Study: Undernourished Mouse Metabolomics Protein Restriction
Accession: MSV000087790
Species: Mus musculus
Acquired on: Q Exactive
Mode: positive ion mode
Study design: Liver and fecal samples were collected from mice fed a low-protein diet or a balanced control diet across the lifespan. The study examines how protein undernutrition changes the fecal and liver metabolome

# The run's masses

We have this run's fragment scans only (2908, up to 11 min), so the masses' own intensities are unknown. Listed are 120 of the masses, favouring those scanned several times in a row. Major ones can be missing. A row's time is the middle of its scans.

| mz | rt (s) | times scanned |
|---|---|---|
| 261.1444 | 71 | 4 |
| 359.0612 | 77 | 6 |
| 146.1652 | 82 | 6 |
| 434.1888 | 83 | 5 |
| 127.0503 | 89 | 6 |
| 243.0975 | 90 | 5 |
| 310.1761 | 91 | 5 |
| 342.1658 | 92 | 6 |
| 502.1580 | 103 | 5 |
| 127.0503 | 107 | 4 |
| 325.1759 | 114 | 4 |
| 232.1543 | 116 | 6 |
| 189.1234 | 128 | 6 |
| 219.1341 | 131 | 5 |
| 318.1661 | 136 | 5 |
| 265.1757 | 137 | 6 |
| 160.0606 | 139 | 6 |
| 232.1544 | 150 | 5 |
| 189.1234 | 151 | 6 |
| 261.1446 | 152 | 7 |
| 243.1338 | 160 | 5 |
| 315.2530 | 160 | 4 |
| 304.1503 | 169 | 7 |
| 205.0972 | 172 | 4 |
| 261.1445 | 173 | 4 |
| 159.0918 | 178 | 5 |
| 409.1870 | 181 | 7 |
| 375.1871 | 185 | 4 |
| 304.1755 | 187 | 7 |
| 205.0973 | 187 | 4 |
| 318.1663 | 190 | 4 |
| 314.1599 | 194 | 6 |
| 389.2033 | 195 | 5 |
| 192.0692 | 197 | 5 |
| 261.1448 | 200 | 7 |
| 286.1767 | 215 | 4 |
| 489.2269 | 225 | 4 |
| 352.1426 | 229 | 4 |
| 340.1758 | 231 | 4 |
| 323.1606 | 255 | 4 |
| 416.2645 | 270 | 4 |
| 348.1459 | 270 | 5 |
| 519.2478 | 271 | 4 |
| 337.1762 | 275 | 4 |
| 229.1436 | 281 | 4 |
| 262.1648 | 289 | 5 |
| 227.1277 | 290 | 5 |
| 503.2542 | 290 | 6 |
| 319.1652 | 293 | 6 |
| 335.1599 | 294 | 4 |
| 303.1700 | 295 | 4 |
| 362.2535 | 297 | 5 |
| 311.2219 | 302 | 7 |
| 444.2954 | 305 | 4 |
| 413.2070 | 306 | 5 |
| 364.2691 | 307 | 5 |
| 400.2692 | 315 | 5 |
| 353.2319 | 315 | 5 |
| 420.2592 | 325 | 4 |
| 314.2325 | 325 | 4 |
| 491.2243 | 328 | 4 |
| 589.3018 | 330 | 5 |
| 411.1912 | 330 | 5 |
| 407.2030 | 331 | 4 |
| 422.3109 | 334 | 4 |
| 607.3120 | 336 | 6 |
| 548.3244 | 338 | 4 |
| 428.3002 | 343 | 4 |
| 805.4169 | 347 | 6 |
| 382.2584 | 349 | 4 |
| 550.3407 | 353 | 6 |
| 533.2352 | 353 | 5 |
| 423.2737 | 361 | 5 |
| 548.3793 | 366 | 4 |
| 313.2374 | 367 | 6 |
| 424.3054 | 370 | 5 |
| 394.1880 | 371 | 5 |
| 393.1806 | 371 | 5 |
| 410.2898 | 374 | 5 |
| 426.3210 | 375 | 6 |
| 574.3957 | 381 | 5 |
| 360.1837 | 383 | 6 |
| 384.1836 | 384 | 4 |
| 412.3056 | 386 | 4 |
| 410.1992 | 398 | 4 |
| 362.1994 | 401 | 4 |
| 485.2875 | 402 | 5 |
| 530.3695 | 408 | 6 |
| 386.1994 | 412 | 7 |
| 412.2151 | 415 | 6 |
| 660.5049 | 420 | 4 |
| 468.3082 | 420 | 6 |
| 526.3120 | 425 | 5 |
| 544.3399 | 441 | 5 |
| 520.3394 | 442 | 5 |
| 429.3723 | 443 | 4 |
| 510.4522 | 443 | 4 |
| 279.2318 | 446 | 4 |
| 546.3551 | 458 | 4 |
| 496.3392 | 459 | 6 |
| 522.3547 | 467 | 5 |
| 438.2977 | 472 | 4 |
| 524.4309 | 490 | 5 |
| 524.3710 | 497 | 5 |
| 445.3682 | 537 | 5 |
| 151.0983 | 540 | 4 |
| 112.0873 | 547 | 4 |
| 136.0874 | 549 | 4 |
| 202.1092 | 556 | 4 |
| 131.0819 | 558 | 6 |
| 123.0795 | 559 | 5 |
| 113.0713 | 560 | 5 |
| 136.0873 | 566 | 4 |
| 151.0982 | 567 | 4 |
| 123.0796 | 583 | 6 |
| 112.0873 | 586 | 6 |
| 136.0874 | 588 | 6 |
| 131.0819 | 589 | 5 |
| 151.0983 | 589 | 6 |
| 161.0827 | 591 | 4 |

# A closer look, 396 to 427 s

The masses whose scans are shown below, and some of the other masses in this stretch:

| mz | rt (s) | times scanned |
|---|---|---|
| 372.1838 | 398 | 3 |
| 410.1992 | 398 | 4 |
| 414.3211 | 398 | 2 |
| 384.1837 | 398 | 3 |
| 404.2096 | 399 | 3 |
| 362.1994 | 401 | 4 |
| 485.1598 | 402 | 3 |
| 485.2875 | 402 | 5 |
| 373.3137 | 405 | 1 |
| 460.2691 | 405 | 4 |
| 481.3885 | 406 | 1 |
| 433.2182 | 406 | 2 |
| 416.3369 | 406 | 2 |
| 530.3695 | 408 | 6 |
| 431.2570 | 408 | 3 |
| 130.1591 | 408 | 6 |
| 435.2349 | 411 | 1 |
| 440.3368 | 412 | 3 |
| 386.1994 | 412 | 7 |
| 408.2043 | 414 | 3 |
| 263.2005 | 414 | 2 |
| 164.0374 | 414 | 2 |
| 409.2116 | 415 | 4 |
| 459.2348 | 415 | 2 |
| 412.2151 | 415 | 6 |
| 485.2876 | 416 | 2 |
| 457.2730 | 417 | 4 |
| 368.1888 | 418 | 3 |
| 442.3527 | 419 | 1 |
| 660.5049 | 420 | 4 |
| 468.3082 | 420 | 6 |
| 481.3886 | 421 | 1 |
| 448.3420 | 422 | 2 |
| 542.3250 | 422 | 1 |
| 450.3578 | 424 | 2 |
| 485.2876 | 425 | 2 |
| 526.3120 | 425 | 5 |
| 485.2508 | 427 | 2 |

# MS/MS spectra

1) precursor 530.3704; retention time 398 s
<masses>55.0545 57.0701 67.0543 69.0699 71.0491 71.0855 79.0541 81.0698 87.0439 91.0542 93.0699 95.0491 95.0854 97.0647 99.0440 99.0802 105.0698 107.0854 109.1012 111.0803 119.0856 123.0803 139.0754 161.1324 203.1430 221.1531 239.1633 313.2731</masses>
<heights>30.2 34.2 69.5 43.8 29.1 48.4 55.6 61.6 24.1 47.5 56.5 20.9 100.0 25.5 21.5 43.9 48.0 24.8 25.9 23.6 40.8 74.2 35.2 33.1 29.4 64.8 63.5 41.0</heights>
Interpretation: Small ions: 161.1324 C12H17+, 123.0803 C8H11O+, 119.0856 C9H11+, 111.0803 C7H11O+, 109.1012 C8H13+, 107.0854 C8H11+, 105.0698 C8H9+, 99.0802 C6H11O+, 99.0440 C5H7O2+, 97.0647 C6H9O+, 95.0854 C7H11+, 95.0491 C6H7O+, 93.0699 C7H9+, 91.0542 C7H7+, 87.0439 C4H7O2+, 81.0698 C6H9+, 79.0541 C6H7+, 71.0855 C5H11+, 71.0491 C4H7O+, 69.0699 C5H9+, 67.0543 C5H7+, 57.0701 C4H9+, 55.0545 C4H7+. Commonly read as 91.0542 (benzyl or tropylium), though other structures fit. Tentative formulas, best first: C28H52NO8+, score 0.26. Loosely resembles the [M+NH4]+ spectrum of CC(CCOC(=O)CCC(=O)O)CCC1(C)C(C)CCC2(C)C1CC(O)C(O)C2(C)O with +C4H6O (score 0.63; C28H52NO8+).

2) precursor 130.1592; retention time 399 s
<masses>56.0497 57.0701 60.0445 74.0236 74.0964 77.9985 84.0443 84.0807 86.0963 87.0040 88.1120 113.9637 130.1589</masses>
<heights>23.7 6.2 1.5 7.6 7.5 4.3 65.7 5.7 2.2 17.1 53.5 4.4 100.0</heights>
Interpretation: The ion is C8H20N+.

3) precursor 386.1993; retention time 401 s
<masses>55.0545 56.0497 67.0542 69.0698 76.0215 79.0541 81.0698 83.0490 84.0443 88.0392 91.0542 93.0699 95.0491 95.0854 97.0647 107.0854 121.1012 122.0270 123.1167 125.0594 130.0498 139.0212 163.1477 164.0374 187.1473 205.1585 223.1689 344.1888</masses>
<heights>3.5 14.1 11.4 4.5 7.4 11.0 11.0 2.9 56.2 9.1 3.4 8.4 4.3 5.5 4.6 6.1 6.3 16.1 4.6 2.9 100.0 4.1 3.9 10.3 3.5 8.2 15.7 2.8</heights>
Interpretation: Likely formula C19H31NO5S ([M+H]+, ion C19H32NO5S+). Likely class: Carboxylic acids and derivatives.
Peak formulas, by exact mass: 56.0497: C3H6N+; 67.0542: C5H7+; 69.0698: C5H9+; 76.0215: C2H6NS+; 79.0541: C6H7+; 81.0698: C6H9+; 84.0443: C4H6NO+; 88.0392: C3H6NO2+; 93.0699: C7H9+; 95.0491: C6H7O+; 95.0854: C7H11+; 97.0647: C6H9O+; 107.0854: C8H11+; 121.1012: C9H13+; 122.0270: C3H8NO2S+; 123.1167: C9H15+; 130.0498: C5H8NO3+; 139.0212: C7H7OS+; 164.0374: C5H10NO3S+; 205.1585: C14H21O+ (C5H11NO4S lost); 223.1689: C14H23O2+ (C5H9NO3S lost)

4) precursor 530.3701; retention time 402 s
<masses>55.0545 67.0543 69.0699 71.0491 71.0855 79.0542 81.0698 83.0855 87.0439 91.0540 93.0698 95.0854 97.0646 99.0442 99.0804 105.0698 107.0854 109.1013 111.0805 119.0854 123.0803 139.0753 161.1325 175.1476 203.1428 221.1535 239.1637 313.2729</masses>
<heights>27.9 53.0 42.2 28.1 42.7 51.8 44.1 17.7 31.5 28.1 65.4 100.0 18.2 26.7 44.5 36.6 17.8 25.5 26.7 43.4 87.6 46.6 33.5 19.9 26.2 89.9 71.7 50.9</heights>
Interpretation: Small ions: 161.1325 C12H17+, 123.0803 C8H11O+, 119.0854 C9H11+, 111.0805 C7H11O+, 109.1013 C8H13+, 107.0854 C8H11+, 105.0698 C8H9+, 99.0804 C6H11O+, 99.0442 C5H7O2+, 97.0646 C6H9O+, 95.0854 C7H11+, 93.0698 C7H9+, 91.0540 C7H7+, 87.0439 C4H7O2+, 83.0855 C6H11+, 81.0698 C6H9+, 79.0542 C6H7+, 71.0855 C5H11+, 71.0491 C4H7O+, 69.0699 C5H9+, 67.0543 C5H7+, 55.0545 C4H7+. Commonly read as 91.0540 (benzyl or tropylium), though other structures fit. Tentative formulas, best first: C28H52NO8+, score 0.41. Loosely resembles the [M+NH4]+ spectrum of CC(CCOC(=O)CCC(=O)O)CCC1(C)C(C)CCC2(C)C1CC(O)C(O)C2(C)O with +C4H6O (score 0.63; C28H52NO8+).

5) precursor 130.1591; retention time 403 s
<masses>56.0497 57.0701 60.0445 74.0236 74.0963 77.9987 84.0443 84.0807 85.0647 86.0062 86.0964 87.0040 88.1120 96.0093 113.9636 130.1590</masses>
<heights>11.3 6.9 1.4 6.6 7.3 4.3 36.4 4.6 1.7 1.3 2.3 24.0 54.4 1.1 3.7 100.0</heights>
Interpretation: The ion is C8H20N+.

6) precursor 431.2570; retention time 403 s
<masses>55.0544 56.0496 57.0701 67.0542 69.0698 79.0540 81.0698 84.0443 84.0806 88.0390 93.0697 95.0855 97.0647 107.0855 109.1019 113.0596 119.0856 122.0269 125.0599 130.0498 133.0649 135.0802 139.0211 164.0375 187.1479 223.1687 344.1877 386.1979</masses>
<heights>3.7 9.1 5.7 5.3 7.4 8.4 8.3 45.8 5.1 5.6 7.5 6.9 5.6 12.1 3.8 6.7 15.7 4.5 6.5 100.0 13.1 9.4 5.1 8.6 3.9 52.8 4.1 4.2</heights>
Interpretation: Tentative formulas, best first: C21H39N2O5S+, score 0.55. The first would be C21H38N2O5S as [M+H]+. Assuming C21H39N2O5S+: fragments: 386.1979 C19H32NO5S+, 344.1877 C17H30NO4S+, 223.1687 C14H23O2+, 164.0375 C5H10NO3S+, 139.0211 C7H7OS+, 135.0802 C9H11O+, 133.0649 C9H9O+, 130.0498 C5H8NO3+, 125.0599 C7H9O2+, 122.0269 C3H8NO2S+, 119.0856 C9H11+, 113.0596 C6H9O2+, 107.0855 C8H11+, 97.0647 C6H9O+, 95.0855 C7H11+, 93.0697 C7H9+, 88.0390 C3H6NO2+, 84.0806 C5H10N+, 84.0443 C4H6NO+, 81.0698 C6H9+, 79.0540 C6H7+, 69.0698 C5H9+, 67.0542 C5H7+, 57.0701 C4H9+, 56.0496 C3H6N+.

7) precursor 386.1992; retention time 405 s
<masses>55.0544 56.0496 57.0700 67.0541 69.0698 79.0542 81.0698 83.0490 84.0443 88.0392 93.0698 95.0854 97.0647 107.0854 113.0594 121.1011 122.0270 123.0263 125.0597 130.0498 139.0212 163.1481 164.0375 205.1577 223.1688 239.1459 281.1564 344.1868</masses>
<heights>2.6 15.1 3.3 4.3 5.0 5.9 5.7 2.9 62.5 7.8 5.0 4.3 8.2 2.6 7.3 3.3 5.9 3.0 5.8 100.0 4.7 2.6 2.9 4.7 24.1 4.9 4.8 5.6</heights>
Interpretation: Likely formula C19H31NO5S ([M+H]+, ion C19H32NO5S+).
Peak formulas, by exact mass: 56.0496: C3H6N+; 67.0541: C5H7+; 69.0698: C5H9+; 79.0542: C6H7+; 81.0698: C6H9+; 84.0443: C4H6NO+; 88.0392: C3H6NO2+; 93.0698: C7H9+; 95.0854: C7H11+; 97.0647: C6H9O+; 113.0594: C6H9O2+; 122.0270: C3H8NO2S+; 125.0597: C7H9O2+; 130.0498: C5H8NO3+; 139.0212: C7H7OS+; 205.1577: C14H21O+ (C5H11NO4S lost); 223.1688: C14H23O2+ (C5H9NO3S lost); 239.1459: C14H23OS+ (C5H9NO4 lost); 281.1564: C16H25O2S+ (C3H7NO3 lost)

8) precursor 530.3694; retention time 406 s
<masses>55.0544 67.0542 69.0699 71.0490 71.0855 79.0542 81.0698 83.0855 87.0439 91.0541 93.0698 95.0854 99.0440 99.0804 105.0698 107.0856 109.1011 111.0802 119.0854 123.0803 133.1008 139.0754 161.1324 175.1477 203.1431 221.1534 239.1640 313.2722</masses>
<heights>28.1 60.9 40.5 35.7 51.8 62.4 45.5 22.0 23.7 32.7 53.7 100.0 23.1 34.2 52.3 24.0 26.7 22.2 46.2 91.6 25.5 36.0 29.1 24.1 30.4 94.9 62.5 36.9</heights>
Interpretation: Tentative formulas, best first: C28H52NO8+, score 0.77. Assuming C28H52NO8+: fragment formulas: 313.2722 C19H37O3+, 239.1640 C14H23O3+, 221.1534 C14H21O2+, 203.1431 C14H19O+, 175.1477 C13H19+, 161.1324 C12H17+, 139.0754 C8H11O2+, 133.1008 C10H13+, 123.0803 C8H11O+, 119.0854 C9H11+, 111.0802 C7H11O+, 109.1011 C8H13+, 107.0856 C8H11+, 105.0698 C8H9+, 99.0804 C6H11O+, 99.0440 C5H7O2+, 95.0854 C7H11+, 93.0698 C7H9+, 91.0541 C7H7+, 87.0439 C4H7O2+, 83.0855 C6H11+, 81.0698 C6H9+, 79.0542 C6H7+, 71.0855 C5H11+, 71.0490 C4H7O+, 69.0699 C5H9+, 67.0542 C5H7+, 55.0544 C4H7+. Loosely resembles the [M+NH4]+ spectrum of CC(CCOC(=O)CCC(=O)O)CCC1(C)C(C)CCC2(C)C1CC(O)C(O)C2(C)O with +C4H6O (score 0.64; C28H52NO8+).

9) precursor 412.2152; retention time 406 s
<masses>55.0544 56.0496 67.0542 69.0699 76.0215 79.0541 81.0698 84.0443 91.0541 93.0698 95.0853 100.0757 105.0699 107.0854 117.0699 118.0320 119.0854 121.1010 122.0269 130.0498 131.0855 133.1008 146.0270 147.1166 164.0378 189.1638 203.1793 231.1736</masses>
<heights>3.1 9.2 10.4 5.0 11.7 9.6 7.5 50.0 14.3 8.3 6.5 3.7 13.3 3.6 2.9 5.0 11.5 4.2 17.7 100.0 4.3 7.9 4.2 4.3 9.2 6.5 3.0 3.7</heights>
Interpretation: Likely formula C21H33NO5S ([M+H]+, ion C21H34NO5S+). Likely class: Carboxylic acids and derivatives.
Ranked candidates for C21H33NO5S [M+H]+: CCCCCCCC=CC=CC=CC(CC(=O)O)SCC(NC(C)=O)C(=O)O (in silico) 0.11; not listed 0.89
Peak formulas, by exact mass: 56.0496: C3H6N+; 67.0542: C5H7+; 69.0699: C5H9+; 76.0215: C2H6NS+; 79.0541: C6H7+; 81.0698: C6H9+; 84.0443: C4H6NO+; 91.0541: C7H7+; 93.0698: C7H9+; 95.0853: C7H11+; 105.0699: C8H9+; 118.0320: C4H8NOS+; 119.0854: C9H11+; 121.1010: C9H13+; 122.0269: C3H8NO2S+; 130.0498: C5H8NO3+; 131.0855: C10H11+; 133.1008: C10H13+; 146.0270: C5H8NO2S+; 147.1166: C11H15+; 164.0378: C5H10NO3S+; 189.1638: C14H21+

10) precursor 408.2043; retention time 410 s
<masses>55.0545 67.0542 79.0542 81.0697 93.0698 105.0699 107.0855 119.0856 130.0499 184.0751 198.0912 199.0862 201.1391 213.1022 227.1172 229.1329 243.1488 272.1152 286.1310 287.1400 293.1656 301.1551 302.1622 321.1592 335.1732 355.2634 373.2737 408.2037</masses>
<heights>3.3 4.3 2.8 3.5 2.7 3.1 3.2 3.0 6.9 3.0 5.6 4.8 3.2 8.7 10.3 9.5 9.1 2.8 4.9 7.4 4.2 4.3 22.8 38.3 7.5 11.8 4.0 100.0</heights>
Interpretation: Small ions: 130.0499 C5H8NO3+, 119.0856 C9H11+, 107.0855 C8H11+, 105.0699 C8H9+, 93.0698 C7H9+, 81.0697 C6H9+, 79.0542 C6H7+, 67.0542 C5H7+, 55.0545 C4H7+.

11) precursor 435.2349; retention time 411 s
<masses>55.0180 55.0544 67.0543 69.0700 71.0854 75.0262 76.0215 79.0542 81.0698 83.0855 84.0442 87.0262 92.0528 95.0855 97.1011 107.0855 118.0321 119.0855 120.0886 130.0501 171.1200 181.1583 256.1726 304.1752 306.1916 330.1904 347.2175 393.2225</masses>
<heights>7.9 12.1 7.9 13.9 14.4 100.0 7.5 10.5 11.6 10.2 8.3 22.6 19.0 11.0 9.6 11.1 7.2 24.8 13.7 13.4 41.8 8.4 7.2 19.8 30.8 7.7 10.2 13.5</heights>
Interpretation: Mass differences fit C5H7NO3 to 306.1916. Small ions: 130.0501 C5H8NO3+, 119.0855 C9H11+, 107.0855 C8H11+, 97.1011 C7H13+, 95.0855 C7H11+, 84.0442 C4H6NO+, 83.0855 C6H11+, 81.0698 C6H9+, 79.0542 C6H7+, 71.0854 C5H11+, 69.0700 C5H9+, 67.0543 C5H7+, 55.0544 C4H7+, 55.0180 C3H3O+. Tentative formulas, best first: C20H39N2O4S2+, score 0.17.

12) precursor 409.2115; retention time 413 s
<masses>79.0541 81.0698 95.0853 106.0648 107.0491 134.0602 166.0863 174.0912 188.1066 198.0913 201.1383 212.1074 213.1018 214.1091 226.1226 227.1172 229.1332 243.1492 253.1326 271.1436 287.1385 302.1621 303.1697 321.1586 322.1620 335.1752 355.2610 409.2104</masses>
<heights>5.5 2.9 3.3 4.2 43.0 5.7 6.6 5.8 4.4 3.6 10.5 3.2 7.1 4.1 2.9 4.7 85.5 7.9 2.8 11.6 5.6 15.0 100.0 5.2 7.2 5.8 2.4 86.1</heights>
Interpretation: Tentative composition C24H29N2O4+.
Peak formulas, by exact mass: 79.0541: C6H7+; 106.0648: C7H8N+; 107.0491: C7H7O+; 134.0602: C8H8NO+; 166.0863: C9H12NO2+; 174.0912: C11H12NO+; 188.1066: C12H14NO+; 201.1383: C13H17N2+; 213.1018: C13H13N2O+ (C11H16O3 lost); 227.1172: C14H15N2O+ (C10H14O3 lost); 229.1332: C14H17N2O+ (C10H12O3 lost); 243.1492: C15H19N2O+ (C9H10O3 lost); 271.1436: C16H19N2O2+ (C8H10O2 lost); 287.1385: C16H19N2O3+ (C8H10O lost); 302.1621: C17H22N2O3+•; 303.1697: C17H23N2O3+ (C7H6O lost); 321.1586: C20H21N2O2+ (C4H8O2 lost); 335.1752: C21H23N2O2+ (C3H6O2 lost); 409.2104: C24H29N2O4+ precursor

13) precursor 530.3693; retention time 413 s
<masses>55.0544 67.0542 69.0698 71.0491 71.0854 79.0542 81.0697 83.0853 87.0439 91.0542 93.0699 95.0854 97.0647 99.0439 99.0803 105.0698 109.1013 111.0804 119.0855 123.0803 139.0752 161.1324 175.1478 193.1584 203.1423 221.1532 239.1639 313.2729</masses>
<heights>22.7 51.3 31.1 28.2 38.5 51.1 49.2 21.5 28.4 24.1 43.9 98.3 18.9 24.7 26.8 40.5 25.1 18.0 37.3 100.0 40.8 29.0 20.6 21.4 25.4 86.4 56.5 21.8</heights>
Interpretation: Tentative formulas, best first: C28H52NO8+, score 0.77. Assuming C28H52NO8+: fragment formulas: 313.2729 C19H37O3+, 239.1639 C14H23O3+, 221.1532 C14H21O2+, 203.1423 C14H19O+, 193.1584 C13H21O+, 175.1478 C13H19+, 161.1324 C12H17+, 139.0752 C8H11O2+, 123.0803 C8H11O+, 119.0855 C9H11+, 111.0804 C7H11O+, 109.1013 C8H13+, 105.0698 C8H9+, 99.0803 C6H11O+, 99.0439 C5H7O2+, 97.0647 C6H9O+, 95.0854 C7H11+, 93.0699 C7H9+, 91.0542 C7H7+, 87.0439 C4H7O2+, 83.0853 C6H11+, 81.0697 C6H9+, 79.0542 C6H7+, 71.0854 C5H11+, 71.0491 C4H7O+, 69.0698 C5H9+, 67.0542 C5H7+, 55.0544 C4H7+. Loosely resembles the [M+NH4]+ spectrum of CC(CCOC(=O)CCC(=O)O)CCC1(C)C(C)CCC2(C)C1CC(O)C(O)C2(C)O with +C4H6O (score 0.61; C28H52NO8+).

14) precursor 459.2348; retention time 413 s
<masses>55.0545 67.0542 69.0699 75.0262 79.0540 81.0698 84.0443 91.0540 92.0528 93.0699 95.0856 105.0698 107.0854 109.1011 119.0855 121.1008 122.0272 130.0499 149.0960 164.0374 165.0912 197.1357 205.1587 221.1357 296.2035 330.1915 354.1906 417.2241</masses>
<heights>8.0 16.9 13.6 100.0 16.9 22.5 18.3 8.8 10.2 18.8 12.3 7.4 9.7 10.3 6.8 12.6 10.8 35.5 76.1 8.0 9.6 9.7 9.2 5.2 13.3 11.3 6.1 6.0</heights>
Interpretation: Mass differences fit C5H7NO3 to 330.1915. Tentative formulas, best first: C22H39N2O4S2+, score 0.84. The first would be C22H38N2O4S2 as [M+H]+. Assuming C22H39N2O4S2+: fragments: 417.2241 C20H37N2O3S2+, 354.1906 C19H32NOS2+, 330.1915 C17H32NOS2+, 296.2035 C17H30NOS+, 205.1587 C14H21O+, 197.1357 C12H21S+, 165.0912 C10H13O2+, 164.0374 C5H10NO3S+, 149.0960 C10H13O+, 130.0499 C5H8NO3+, 122.0272 C3H8NO2S+, 121.1008 C9H13+, 119.0855 C9H11+, 109.1011 C8H13+, 107.0854 C8H11+, 105.0698 C8H9+, 95.0856 C7H11+, 93.0699 C7H9+, 92.0528 C3H10NS+, 91.0540 C7H7+, 84.0443 C4H6NO+, 81.0698 C6H9+, 79.0540 C6H7+, 75.0262 C3H7S+, 69.0699 C5H9+, 67.0542 C5H7+, 55.0545 C4H7+.

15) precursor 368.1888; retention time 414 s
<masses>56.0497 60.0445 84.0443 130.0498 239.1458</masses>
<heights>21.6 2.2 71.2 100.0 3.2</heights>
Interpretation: Tentative composition C19H30NO4S+. Another ion of the same compound would help confirm this.
Peak formulas, by exact mass: 56.0497: C3H6N+; 84.0443: C4H6NO+; 130.0498: C5H8NO3+

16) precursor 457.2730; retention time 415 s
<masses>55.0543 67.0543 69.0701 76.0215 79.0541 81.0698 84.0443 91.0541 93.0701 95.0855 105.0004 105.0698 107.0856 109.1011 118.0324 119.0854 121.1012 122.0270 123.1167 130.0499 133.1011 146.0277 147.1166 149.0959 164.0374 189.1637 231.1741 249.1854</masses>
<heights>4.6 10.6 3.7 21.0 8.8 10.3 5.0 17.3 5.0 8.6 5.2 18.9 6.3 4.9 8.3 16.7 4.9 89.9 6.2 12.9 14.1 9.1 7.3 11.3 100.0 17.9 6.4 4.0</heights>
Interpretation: Tentative formulas, best first: C23H41N2O5S+, score 0.67. The first would be C23H40N2O5S as [M+H]+. Assuming C23H41N2O5S+: assigned product ions: 231.1741 C16H23O+, 189.1637 C14H21+, 164.0374 C5H10NO3S+, 149.0959 C10H13O+, 147.1166 C11H15+, 146.0277 C5H8NO2S+, 133.1011 C10H13+, 130.0499 C5H8NO3+, 123.1167 C9H15+, 122.0270 C3H8NO2S+, 121.1012 C9H13+, 119.0854 C9H11+, 118.0324 C4H8NOS+, 109.1011 C8H13+, 107.0856 C8H11+, 105.0698 C8H9+, 105.0004 C3H5O2S+, 95.0855 C7H11+, 93.0701 C7H9+, 91.0541 C7H7+, 84.0443 C4H6NO+, 81.0698 C6H9+, 79.0541 C6H7+, 76.0215 C2H6NS+, 67.0543 C5H7+, 55.0543 C4H7+.

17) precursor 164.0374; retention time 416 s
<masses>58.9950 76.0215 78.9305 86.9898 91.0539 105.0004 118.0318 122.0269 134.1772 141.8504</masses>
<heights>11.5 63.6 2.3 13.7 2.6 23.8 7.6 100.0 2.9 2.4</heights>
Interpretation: Putatively N-acetyl-l-cysteine (C5H9NO3S, [M+H]+): C(CS)(N=C(C)O)C(=O)O.
Peak formulas, by exact mass: 58.9950: C2H3S+ (C3H7NO3 lost); 76.0215: C2H6NS+ (C3H4O3 lost); 86.9898: C3H3OS+ (C2H7NO2 lost); 105.0004: C3H5O2S+ (C2H5NO lost); 118.0318: C4H8NOS+ (CH2O2 lost); 122.0269: C3H8NO2S+ (C2H2O lost)

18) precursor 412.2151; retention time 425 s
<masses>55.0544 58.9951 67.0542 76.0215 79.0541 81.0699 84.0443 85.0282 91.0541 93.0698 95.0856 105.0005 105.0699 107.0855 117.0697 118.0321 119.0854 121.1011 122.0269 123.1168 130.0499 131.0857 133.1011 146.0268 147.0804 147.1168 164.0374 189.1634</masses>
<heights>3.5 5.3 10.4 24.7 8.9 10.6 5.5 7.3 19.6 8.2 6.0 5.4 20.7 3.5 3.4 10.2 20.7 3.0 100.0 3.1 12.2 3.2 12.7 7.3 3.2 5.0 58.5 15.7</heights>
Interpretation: Likely formula C21H33NO5S ([M+H]+, ion C21H34NO5S+). Likely class: Carboxylic acids and derivatives.
Ranked candidates for C21H33NO5S [M+H]+: CCCCCCCC=CC=CC=CC(CC(=O)O)SCC(NC(C)=O)C(=O)O (in silico) 0.14; CCCCCC=CC=CC=CC(CCCC(=O)O)SCC(NC(C)=O)C(=O)O (in silico) 0.03; not listed 0.83
Peak formulas, by exact mass: 58.9951: C2H3S+; 67.0542: C5H7+; 76.0215: C2H6NS+; 79.0541: C6H7+; 81.0699: C6H9+; 84.0443: C4H6NO+; 85.0282: C4H5O2+; 91.0541: C7H7+; 93.0698: C7H9+; 95.0856: C7H11+; 105.0005: C3H5O2S+; 105.0699: C8H9+; 118.0321: C4H8NOS+; 119.0854: C9H11+; 122.0269: C3H8NO2S+; 130.0499: C5H8NO3+; 133.1011: C10H13+; 146.0268: C5H8NO2S+; 147.1168: C11H15+; 164.0374: C5H10NO3S+; 189.1634: C14H21+

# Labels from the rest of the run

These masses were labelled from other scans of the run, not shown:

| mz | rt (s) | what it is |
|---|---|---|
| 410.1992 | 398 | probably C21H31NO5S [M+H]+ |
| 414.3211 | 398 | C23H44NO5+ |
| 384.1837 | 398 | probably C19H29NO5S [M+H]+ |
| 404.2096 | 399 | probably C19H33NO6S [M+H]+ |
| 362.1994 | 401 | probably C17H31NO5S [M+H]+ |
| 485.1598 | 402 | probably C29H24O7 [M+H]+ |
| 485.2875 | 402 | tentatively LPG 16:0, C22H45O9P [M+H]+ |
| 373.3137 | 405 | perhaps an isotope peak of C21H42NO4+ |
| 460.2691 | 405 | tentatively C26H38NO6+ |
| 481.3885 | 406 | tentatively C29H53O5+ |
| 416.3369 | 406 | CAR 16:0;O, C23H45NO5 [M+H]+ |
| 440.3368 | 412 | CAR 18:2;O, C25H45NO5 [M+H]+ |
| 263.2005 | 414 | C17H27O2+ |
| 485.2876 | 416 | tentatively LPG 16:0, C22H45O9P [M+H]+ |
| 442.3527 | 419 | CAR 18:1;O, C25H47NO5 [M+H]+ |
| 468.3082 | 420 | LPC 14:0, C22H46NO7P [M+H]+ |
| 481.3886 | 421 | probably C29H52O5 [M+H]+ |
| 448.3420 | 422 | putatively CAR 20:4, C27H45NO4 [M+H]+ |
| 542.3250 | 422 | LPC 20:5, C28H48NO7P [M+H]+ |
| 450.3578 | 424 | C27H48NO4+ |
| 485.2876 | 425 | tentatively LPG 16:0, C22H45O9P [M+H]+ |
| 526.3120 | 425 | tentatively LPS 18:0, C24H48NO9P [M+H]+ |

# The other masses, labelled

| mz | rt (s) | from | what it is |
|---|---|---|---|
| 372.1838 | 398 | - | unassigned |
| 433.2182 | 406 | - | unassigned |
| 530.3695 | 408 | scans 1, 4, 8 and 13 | unassigned |
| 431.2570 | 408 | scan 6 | unassigned |
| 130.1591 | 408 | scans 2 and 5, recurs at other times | probably C8H20N+ (perhaps background, or a peak's tail) |
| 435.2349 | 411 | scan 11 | unassigned |
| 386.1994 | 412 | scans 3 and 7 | probably C19H31NO5S [M+H]+ |
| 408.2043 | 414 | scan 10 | unassigned |
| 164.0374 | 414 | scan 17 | putatively N-acetyl-l-cysteine, C5H9NO3S [M+H]+ |
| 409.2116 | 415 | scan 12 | tentatively C24H29N2O4+ |
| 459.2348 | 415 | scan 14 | unassigned |
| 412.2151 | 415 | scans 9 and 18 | probably C21H33NO5S [M+H]+ |
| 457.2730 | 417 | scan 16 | unassigned |
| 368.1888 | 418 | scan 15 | tentatively C19H30NO4S+ |
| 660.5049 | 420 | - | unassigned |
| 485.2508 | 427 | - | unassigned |